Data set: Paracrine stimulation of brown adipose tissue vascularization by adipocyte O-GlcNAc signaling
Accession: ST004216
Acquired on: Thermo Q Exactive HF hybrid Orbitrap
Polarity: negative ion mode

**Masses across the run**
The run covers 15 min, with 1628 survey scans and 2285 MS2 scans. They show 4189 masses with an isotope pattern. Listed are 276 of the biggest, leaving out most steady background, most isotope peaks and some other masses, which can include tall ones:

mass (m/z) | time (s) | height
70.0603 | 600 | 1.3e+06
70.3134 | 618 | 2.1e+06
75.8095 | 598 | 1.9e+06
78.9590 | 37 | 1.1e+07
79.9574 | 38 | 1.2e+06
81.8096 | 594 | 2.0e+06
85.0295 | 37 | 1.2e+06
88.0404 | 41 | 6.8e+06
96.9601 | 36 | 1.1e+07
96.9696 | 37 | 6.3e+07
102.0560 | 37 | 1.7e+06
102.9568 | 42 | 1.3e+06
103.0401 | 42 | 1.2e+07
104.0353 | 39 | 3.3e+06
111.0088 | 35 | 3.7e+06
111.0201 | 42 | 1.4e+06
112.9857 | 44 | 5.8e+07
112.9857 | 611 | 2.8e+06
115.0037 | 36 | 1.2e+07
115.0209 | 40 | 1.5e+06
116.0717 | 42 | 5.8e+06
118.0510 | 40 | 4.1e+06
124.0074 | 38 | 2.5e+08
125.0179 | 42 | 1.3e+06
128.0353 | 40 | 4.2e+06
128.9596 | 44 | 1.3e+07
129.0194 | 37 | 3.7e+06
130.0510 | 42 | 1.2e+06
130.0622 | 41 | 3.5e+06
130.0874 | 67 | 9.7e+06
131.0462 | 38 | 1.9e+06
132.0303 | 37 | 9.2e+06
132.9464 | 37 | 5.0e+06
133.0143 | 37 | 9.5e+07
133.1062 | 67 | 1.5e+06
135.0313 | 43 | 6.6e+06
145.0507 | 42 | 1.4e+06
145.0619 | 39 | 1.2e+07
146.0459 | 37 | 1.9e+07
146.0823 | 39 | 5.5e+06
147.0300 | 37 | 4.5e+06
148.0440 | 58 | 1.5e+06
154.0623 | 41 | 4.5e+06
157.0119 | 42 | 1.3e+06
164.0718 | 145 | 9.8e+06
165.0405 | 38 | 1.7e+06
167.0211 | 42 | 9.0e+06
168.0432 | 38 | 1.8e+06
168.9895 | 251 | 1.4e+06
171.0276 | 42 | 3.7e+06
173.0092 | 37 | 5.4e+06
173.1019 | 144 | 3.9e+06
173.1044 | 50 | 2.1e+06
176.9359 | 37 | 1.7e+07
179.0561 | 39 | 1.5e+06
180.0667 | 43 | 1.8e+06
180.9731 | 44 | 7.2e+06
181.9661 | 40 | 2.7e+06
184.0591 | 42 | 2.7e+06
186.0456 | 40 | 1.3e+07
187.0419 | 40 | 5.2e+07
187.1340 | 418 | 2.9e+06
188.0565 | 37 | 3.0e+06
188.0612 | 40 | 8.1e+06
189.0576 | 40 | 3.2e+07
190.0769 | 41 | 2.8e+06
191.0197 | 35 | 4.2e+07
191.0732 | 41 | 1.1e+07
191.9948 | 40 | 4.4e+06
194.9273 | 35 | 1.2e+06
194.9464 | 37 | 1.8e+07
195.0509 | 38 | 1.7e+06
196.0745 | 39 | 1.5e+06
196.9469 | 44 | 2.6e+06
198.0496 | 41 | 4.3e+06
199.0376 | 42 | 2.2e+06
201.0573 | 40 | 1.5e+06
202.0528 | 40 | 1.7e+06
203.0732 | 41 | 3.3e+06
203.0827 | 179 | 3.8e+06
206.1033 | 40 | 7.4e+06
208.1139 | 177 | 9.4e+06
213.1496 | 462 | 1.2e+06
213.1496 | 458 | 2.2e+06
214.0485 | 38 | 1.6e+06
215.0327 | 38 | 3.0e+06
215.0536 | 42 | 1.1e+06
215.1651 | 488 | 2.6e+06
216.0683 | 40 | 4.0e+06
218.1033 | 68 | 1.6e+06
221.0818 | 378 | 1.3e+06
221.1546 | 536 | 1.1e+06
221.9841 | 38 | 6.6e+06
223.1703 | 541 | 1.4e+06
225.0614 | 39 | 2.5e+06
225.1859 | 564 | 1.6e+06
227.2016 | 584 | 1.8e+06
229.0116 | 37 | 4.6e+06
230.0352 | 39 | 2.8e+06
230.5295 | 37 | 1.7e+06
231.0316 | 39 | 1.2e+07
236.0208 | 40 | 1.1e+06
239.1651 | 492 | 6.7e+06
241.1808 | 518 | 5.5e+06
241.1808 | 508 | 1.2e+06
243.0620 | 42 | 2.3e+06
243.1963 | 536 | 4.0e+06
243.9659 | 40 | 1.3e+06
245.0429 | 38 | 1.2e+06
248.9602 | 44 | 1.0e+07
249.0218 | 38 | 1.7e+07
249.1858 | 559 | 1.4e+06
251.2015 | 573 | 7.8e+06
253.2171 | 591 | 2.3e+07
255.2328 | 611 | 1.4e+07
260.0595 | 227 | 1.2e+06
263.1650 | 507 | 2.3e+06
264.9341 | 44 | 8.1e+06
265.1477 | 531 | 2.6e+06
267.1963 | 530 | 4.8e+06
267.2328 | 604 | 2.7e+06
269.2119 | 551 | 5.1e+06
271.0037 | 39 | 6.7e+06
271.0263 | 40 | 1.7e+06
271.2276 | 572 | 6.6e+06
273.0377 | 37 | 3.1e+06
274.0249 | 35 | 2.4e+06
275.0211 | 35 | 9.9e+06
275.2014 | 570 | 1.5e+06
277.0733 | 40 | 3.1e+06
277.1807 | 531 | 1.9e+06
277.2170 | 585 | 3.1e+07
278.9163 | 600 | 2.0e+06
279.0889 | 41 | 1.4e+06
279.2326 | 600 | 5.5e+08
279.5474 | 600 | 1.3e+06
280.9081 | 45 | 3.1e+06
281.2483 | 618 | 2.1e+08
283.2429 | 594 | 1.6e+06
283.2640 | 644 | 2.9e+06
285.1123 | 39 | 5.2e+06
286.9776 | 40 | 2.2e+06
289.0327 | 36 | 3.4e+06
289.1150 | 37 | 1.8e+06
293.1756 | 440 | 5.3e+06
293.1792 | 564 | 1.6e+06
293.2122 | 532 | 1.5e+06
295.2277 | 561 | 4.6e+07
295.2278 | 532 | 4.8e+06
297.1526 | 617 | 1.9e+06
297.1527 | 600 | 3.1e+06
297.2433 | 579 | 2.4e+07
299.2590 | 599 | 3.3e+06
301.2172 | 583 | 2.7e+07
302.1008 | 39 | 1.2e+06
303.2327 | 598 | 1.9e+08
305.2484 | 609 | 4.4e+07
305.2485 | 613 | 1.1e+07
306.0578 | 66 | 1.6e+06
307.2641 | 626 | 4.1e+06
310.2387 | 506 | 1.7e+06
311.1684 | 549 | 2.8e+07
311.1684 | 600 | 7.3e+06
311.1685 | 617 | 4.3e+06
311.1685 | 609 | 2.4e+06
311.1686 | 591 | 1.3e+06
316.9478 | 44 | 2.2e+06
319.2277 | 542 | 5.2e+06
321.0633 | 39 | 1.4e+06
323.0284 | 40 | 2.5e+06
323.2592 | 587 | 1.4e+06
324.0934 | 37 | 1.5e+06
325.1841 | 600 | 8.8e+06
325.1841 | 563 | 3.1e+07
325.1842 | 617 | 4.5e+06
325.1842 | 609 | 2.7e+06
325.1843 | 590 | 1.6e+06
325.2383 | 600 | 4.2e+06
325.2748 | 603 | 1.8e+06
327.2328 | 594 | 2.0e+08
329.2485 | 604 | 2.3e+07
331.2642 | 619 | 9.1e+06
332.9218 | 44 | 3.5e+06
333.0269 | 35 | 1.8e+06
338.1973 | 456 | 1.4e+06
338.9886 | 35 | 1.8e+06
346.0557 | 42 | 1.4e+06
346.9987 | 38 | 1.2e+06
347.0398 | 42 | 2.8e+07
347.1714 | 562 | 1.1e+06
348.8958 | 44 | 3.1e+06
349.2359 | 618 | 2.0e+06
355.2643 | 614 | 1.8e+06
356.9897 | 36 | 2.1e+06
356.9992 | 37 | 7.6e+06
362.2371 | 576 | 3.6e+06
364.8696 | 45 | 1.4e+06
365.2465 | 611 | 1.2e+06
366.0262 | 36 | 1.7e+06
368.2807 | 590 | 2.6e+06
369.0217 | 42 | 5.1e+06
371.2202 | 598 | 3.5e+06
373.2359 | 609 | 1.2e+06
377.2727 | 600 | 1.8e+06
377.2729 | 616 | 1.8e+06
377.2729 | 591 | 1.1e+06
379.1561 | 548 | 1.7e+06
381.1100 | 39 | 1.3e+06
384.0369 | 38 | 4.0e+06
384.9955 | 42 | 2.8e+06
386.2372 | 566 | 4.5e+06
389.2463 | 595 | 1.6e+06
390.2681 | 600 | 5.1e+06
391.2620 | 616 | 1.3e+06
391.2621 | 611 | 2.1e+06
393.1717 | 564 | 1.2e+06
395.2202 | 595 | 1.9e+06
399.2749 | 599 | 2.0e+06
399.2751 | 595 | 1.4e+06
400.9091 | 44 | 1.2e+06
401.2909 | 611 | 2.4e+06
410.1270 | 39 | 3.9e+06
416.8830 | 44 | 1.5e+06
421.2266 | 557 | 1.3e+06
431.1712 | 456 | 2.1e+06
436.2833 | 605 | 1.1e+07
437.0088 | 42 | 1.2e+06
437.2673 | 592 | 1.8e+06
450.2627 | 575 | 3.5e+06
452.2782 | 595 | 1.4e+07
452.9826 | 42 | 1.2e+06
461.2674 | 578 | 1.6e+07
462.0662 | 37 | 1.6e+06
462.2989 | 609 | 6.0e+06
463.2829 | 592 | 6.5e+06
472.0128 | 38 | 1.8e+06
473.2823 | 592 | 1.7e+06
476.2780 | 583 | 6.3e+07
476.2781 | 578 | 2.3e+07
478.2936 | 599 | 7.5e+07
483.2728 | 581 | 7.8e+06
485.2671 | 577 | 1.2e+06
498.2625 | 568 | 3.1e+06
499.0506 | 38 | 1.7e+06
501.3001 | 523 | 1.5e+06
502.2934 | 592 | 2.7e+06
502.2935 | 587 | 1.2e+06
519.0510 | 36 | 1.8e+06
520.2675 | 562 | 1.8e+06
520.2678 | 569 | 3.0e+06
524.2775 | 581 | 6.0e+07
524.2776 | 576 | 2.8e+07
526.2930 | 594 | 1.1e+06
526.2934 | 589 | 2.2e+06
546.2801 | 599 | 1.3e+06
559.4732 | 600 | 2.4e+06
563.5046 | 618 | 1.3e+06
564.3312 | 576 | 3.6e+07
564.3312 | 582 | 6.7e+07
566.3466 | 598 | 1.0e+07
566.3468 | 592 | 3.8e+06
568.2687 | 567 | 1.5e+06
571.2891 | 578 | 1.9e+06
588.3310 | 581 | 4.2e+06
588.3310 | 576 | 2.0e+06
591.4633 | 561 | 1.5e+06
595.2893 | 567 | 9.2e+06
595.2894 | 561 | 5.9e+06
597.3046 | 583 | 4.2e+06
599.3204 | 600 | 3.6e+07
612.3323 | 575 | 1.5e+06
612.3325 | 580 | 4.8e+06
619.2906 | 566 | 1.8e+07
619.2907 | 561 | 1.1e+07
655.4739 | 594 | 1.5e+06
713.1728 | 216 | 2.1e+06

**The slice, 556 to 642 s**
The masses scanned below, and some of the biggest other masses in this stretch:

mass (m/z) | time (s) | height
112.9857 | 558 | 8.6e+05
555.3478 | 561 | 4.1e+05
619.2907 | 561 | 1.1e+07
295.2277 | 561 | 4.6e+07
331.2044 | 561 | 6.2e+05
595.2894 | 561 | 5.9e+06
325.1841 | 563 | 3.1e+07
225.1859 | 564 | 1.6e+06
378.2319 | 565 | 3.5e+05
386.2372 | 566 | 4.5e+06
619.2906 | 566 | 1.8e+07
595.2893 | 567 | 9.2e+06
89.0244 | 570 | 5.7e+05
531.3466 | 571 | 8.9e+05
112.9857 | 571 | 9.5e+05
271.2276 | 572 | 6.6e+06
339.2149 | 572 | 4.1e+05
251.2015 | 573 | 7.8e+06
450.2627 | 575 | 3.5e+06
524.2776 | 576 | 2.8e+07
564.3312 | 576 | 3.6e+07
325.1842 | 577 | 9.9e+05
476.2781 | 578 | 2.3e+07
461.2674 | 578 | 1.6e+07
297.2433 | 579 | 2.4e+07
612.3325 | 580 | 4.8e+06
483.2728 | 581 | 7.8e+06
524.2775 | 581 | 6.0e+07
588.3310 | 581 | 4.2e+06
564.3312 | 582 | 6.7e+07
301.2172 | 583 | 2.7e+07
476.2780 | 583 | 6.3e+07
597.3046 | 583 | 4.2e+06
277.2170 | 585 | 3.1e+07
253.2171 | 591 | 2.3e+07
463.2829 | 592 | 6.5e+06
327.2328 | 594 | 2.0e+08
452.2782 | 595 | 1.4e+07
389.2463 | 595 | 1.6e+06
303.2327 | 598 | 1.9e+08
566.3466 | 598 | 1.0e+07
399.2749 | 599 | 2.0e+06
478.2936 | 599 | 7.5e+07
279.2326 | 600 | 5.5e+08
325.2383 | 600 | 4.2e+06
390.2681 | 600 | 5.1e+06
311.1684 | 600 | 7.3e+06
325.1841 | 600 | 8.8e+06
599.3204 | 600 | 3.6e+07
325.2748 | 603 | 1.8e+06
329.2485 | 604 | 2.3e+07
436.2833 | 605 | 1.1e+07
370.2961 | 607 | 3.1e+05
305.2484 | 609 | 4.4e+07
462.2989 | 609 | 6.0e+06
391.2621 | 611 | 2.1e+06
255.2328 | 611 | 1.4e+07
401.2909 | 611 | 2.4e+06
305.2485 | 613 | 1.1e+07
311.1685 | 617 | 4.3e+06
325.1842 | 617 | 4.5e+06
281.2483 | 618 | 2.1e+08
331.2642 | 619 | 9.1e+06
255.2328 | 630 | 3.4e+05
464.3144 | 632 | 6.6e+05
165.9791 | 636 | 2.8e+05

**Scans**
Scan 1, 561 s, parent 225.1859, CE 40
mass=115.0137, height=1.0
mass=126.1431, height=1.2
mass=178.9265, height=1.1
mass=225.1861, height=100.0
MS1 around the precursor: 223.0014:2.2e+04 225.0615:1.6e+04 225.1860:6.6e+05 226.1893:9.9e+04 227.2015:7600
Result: Composition C14H25O2-; not identified further.

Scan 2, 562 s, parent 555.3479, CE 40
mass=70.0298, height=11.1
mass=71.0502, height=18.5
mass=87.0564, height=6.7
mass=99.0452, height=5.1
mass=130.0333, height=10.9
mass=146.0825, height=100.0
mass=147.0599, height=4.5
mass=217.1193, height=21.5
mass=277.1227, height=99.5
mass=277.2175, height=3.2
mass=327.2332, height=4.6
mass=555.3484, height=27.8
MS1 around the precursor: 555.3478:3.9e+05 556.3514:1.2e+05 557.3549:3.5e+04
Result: Ranked ion formulas (unconfirmed): C29H51N2O6S-, score 0.11. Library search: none.

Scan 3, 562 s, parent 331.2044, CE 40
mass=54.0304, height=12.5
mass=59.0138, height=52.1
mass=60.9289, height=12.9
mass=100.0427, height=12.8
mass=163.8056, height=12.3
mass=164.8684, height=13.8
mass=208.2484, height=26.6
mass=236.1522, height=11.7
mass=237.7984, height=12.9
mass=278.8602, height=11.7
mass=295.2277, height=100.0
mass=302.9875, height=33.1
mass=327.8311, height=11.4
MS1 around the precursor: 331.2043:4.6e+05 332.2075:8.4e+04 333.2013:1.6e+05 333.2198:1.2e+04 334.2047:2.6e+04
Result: Mass differences fit HCl to 295.2277. Peaks explained: 295.2277 C18H31O3-, 59.0138 C2H3O2-. Ion formula probably C18H32ClO3-. Much of the strong signal is not assigned to this ion.

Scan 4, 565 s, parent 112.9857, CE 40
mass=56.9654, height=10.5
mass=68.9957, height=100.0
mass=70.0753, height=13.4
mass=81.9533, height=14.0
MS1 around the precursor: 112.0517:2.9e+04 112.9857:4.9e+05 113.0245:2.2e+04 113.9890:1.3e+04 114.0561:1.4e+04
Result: Mass differences fit CO2 to 68.9957. Likely Trifluoroacetic acid, O=C(O)C(F)(F)F (C2HF3O2, [M-H]-). Estimated probability 0.76. Class: Carboxylic acids and derivatives. A better scan would help confirm this.
Possible structures for C2HF3O2 [M-H]- (probability):
Trifluoroacetic acid, O=C(O)C(F)(F)F 0.76
none of these 0.24

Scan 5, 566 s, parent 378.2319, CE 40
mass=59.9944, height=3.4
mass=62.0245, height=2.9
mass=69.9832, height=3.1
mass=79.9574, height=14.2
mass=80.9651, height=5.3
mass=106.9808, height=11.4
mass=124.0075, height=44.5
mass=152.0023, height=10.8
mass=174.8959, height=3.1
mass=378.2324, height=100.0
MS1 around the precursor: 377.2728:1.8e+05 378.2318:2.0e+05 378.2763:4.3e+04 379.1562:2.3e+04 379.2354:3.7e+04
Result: Fragments: 152.0023 C3H6NO4S-, 124.0075 C2H6NO3S-, 106.9808 C2H3O3S-. Ion C18H36NO5S-, likely [M-H]- of C18H37NO5S; structure open. Estimated probability 0.86.
Possible structures for C18H37NO5S [M-H]- (probability):
2-(16-hydroxyhexadecanoylamino)ethanesulfonic acid, O=C(CCCCCCCCCCCCCCCO)NCCS(=O)(=O)O 0.43
none of these 0.57

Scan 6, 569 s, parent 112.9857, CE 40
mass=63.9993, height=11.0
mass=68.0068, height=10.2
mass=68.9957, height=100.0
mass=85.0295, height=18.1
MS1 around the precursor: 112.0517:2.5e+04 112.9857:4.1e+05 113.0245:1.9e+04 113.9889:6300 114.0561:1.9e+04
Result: Mass differences fit CO2 to 68.9957. [M-H]- of C2HF3O2; best candidate, uncertain: Trifluoroacetic acid, O=C(O)C(F)(F)F. Estimated probability 0.52.
Possible structures for C2HF3O2 [M-H]- (probability):
Trifluoroacetic acid, O=C(O)C(F)(F)F 0.52
2,2-difluoro-2-hydroxyacetyl fluoride, O=C(F)C(O)(F)F 0.11
difluoromethyl carbonofluoridate, O=C(F)OC(F)F 0.05
none of these 0.32

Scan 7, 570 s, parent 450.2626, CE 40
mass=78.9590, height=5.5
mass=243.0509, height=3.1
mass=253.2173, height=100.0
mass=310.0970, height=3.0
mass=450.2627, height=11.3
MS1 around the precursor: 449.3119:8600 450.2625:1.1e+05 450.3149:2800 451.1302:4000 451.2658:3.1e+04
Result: Likely the lipid LPE 16:1 (C21H42NO7P, [M-H]-). Estimated probability 0.80.

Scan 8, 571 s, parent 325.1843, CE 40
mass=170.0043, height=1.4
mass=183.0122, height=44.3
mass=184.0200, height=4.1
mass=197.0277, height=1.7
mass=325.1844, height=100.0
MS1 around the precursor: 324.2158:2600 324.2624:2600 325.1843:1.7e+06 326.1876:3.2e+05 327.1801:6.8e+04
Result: Tentatively 4-dodecan-6-ylbenzenesulfonic acid, CCCCCCC(CCCCC)c1ccc(S(=O)(=O)O)cc1 or a related isomer (C18H30O3S, [M-H]-). Estimated probability 0.52.

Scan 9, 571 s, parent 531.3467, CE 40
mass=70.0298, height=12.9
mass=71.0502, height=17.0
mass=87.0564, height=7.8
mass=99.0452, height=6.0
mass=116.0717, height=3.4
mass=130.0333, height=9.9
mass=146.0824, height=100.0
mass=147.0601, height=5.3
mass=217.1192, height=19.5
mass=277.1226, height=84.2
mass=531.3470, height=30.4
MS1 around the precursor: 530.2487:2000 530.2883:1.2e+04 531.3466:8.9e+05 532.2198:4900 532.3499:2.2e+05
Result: Ranked ion formulas (unconfirmed): C27H51N2O6S-, score 0.67. If right, neutral C27H52N2O6S, [M-H]-. Under C27H51N2O6S-: peaks explained: 217.1192 C9H17N2O4-, 146.0824 C6H12NO3-, 130.0333 C5H8NOS-, 87.0564 C3H7N2O-, 71.0502 C4H7O-, 70.0298 C3H4NO-. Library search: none.

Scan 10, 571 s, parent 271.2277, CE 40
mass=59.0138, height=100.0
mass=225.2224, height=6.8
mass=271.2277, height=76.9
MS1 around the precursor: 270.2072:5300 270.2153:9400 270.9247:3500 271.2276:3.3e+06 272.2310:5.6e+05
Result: Fragments: 225.2224 C15H29O-, 59.0138 C2H3O2-. Composition C16H31O3-; not identified further. Estimated probability 1.00.

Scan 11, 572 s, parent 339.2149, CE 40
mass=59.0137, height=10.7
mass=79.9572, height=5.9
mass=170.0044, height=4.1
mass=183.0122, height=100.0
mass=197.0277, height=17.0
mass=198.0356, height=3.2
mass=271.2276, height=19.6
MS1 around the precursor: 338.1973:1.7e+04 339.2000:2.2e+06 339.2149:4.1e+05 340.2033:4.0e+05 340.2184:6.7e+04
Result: Composition C17H32NaO5-; not identified further. Another ion of the same compound would help confirm this. The spectrum may be mixed.

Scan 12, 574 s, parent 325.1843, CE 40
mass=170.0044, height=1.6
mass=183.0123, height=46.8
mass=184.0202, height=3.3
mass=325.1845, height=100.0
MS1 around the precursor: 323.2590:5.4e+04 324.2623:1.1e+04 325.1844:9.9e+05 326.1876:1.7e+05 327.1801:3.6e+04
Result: Tentatively 4-dodecan-6-ylbenzenesulfonic acid, CCCCCCC(CCCCC)c1ccc(S(=O)(=O)O)cc1 or a related isomer (C18H30O3S, [M-H]-). Estimated probability 0.52.

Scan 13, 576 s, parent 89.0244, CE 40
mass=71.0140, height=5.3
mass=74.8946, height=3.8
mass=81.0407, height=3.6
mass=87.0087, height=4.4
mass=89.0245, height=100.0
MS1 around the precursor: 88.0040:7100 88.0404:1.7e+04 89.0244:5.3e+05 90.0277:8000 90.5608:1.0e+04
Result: Mass differences fit H2O to 71.0140. Ion C3H5O3-, likely [M-H]- of C3H6O3; structure open.

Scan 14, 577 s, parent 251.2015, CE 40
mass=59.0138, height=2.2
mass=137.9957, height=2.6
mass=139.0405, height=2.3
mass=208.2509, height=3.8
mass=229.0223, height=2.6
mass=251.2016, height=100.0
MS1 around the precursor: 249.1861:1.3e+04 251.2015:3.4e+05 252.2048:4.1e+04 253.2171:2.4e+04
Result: Ion formula probably C16H27O2-.

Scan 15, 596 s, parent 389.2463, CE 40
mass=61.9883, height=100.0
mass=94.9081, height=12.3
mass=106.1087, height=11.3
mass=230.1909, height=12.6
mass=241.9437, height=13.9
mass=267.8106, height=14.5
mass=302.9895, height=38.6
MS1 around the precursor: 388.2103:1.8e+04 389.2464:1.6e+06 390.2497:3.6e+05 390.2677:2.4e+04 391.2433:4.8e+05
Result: Composition C21H38ClO4-; not identified further. Another ion of the same compound would help confirm this. Much of the strong signal is not assigned to this ion.

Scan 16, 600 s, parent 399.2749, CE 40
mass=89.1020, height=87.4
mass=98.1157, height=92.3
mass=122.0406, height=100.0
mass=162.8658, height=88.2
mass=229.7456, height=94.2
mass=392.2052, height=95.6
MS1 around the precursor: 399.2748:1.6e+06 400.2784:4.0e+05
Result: Composition C22H39O6-; not identified further. Another ion of the same compound would help confirm this. Much of the strong signal is not assigned to this ion.

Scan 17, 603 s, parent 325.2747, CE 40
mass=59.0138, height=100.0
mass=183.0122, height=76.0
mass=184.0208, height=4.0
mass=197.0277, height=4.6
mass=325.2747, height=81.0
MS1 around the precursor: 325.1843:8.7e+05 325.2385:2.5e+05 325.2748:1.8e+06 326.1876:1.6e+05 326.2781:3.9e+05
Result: Ion C20H37O3-, likely [M-H]- of C20H38O3; structure open. Estimated probability 0.82.

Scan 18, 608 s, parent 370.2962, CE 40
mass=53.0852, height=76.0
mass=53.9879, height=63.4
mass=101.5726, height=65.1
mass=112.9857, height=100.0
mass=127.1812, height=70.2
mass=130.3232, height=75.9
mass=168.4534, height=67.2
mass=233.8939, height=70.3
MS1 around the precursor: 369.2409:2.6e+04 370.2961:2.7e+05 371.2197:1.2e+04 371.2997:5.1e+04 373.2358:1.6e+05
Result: Ion formula probably C21H40NO4-. Much of the strong signal is not assigned to this ion.

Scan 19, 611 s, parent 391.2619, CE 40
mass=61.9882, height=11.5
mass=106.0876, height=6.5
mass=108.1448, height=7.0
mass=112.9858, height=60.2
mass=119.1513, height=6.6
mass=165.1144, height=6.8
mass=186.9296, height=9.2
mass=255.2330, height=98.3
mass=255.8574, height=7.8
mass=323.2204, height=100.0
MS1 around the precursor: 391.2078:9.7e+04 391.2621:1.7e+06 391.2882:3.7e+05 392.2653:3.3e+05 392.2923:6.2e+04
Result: Formula: undetermined. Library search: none.

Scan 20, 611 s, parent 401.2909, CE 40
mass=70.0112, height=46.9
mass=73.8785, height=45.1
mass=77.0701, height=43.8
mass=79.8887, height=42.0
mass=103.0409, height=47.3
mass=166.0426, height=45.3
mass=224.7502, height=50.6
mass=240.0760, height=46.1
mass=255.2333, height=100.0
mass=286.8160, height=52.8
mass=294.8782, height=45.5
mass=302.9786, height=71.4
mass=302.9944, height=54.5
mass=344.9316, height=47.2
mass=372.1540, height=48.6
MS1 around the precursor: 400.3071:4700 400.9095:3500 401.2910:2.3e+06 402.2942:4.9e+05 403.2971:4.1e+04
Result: Mass differences fit C6H10O4 to 255.2333. Assigned product ions: 255.2333 C16H31O2-, 103.0409 C4H7O3-. Tentatively Span 40, CCCCCCCCCCCCCCCC(=O)OCC(O)C1OCC(O)C1O or a related isomer (C22H42O6, [M-H]-). Much of the strong signal is not assigned to this ion.

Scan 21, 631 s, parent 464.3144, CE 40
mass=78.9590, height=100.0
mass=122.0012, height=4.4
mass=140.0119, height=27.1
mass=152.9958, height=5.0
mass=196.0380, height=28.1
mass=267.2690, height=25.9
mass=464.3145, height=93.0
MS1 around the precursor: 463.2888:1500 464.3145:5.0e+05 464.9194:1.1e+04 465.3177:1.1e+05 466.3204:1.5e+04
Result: Peaks explained: 267.2690 C18H35O-, 196.0380 C5H11NO5P-, 152.9958 C3H6O5P-, 140.0119 C2H7NO4P-, 122.0012 C2H5NO3P-, 78.9590 O3P-. Composition C23H47NO6P-; not identified further. Estimated probability 1.00.

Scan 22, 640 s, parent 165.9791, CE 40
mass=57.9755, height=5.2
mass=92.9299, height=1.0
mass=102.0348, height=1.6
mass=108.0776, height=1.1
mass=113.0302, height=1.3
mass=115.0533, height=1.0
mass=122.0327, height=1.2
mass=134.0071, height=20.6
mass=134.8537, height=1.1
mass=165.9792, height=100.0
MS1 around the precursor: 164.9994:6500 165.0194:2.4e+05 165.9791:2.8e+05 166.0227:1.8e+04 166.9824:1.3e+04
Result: Fragment formulas: 134.0071 C7H4NS-, 102.0348 C7H4N-, 57.9755 CNS-. 2-Mercaptobenzothiazole, Sc1nc2ccccc2s1; C7H5NS2, [M-H]-. No standard was run. Estimated probability 0.92.
Possible structures for C7H5NS2 [M-H]- (probability):
2-Mercaptobenzothiazole, Sc1nc2ccccc2s1 0.92
none of these 0.08

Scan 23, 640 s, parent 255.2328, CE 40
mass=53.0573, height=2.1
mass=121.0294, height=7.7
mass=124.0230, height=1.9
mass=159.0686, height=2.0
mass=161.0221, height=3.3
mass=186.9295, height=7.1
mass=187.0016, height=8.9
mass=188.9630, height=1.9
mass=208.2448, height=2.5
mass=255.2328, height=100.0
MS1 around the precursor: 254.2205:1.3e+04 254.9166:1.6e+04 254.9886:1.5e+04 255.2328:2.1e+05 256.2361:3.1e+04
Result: Ion formula probably C16H31O2-. A better scan would help confirm this.

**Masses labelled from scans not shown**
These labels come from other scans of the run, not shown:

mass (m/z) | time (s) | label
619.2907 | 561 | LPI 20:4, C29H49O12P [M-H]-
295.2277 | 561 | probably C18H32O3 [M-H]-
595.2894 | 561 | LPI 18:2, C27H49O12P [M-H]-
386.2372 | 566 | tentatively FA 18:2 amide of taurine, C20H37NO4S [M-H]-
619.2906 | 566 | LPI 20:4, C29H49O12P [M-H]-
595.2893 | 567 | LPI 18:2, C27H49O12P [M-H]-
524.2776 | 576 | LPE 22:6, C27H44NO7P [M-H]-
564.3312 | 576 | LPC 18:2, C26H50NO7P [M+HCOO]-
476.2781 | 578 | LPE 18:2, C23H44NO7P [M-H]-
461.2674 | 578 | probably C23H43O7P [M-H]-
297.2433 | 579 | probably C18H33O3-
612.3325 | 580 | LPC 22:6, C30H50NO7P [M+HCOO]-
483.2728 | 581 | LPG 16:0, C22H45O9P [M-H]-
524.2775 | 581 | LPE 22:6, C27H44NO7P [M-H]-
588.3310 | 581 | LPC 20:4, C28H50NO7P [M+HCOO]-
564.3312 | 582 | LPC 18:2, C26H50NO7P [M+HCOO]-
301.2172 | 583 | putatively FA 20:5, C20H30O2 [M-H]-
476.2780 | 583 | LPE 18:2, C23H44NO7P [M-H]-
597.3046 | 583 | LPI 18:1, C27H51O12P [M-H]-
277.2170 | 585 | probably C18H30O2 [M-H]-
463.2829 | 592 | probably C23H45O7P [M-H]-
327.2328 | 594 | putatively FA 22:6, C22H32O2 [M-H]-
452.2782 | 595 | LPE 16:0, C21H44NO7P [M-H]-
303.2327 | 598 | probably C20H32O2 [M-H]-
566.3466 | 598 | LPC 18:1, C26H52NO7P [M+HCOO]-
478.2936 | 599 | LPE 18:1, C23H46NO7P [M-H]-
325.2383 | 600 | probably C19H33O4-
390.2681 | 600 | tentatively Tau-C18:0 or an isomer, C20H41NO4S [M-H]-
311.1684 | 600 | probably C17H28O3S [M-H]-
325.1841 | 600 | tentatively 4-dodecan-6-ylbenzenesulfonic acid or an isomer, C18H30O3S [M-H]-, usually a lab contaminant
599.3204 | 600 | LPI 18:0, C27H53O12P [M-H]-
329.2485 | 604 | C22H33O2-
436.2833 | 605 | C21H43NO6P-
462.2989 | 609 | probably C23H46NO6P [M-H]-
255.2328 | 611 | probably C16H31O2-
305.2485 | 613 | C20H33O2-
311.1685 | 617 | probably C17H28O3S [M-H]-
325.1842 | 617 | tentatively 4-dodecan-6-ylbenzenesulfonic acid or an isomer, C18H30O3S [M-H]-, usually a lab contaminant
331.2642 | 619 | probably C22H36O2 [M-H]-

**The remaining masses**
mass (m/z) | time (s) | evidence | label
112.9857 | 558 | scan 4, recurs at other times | likely Trifluoroacetic acid, C2HF3O2 [M-H]-, usually a lab contaminant (perhaps background, or a peak's tail)
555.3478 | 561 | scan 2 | unknown
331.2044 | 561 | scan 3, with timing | probably [M+Cl]- of the molecule that gives 295.2277 (C18H32O3)
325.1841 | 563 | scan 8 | tentatively 4-dodecan-6-ylbenzenesulfonic acid or an isomer, C18H30O3S [M-H]-, usually a lab contaminant
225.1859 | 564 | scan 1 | probably C14H25O2-
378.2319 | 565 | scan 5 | probably C18H37NO5S [M-H]-
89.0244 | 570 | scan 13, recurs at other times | probably C3H6O3 [M-H]- (perhaps background, or a peak's tail)
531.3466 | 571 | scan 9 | unknown
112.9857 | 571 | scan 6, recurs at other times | tentatively Trifluoroacetic acid, C2HF3O2 [M-H]-, usually a lab contaminant (perhaps background, or a peak's tail)
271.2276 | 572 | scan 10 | C16H31O3-
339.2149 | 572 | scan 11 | probably C17H32NaO5- (the spectrum may be mixed)
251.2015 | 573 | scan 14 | tentatively C16H27O2-
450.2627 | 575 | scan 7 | likely LPE 16:1, C21H42NO7P [M-H]-
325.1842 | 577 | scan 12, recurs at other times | tentatively 4-dodecan-6-ylbenzenesulfonic acid or an isomer, C18H30O3S [M-H]-, usually a lab contaminant (perhaps background, or a peak's tail)
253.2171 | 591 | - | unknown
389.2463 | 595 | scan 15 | probably C21H38ClO4- (the spectrum may be mixed)
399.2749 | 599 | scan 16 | probably C22H39O6- (the spectrum may be mixed)
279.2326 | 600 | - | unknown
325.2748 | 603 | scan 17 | probably C20H38O3 [M-H]-
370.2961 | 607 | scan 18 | tentatively C21H40NO4- (the spectrum may be mixed)
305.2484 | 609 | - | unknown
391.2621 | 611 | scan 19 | unknown
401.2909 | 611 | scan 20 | tentatively Span 40 or an isomer, C22H42O6 [M-H]- (the spectrum may be mixed), usually a lab contaminant
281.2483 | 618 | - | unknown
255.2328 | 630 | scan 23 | tentatively C16H31O2-
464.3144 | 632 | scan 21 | C23H47NO6P-
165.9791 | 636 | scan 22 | 2-Mercaptobenzothiazole, C7H5NS2 [M-H]-, usually a lab contaminant

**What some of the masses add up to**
- At 561 s, 2 masses probably come from one molecule, C18H32O3: 295.2277 [M-H]- and 331.2044 [M+Cl]-.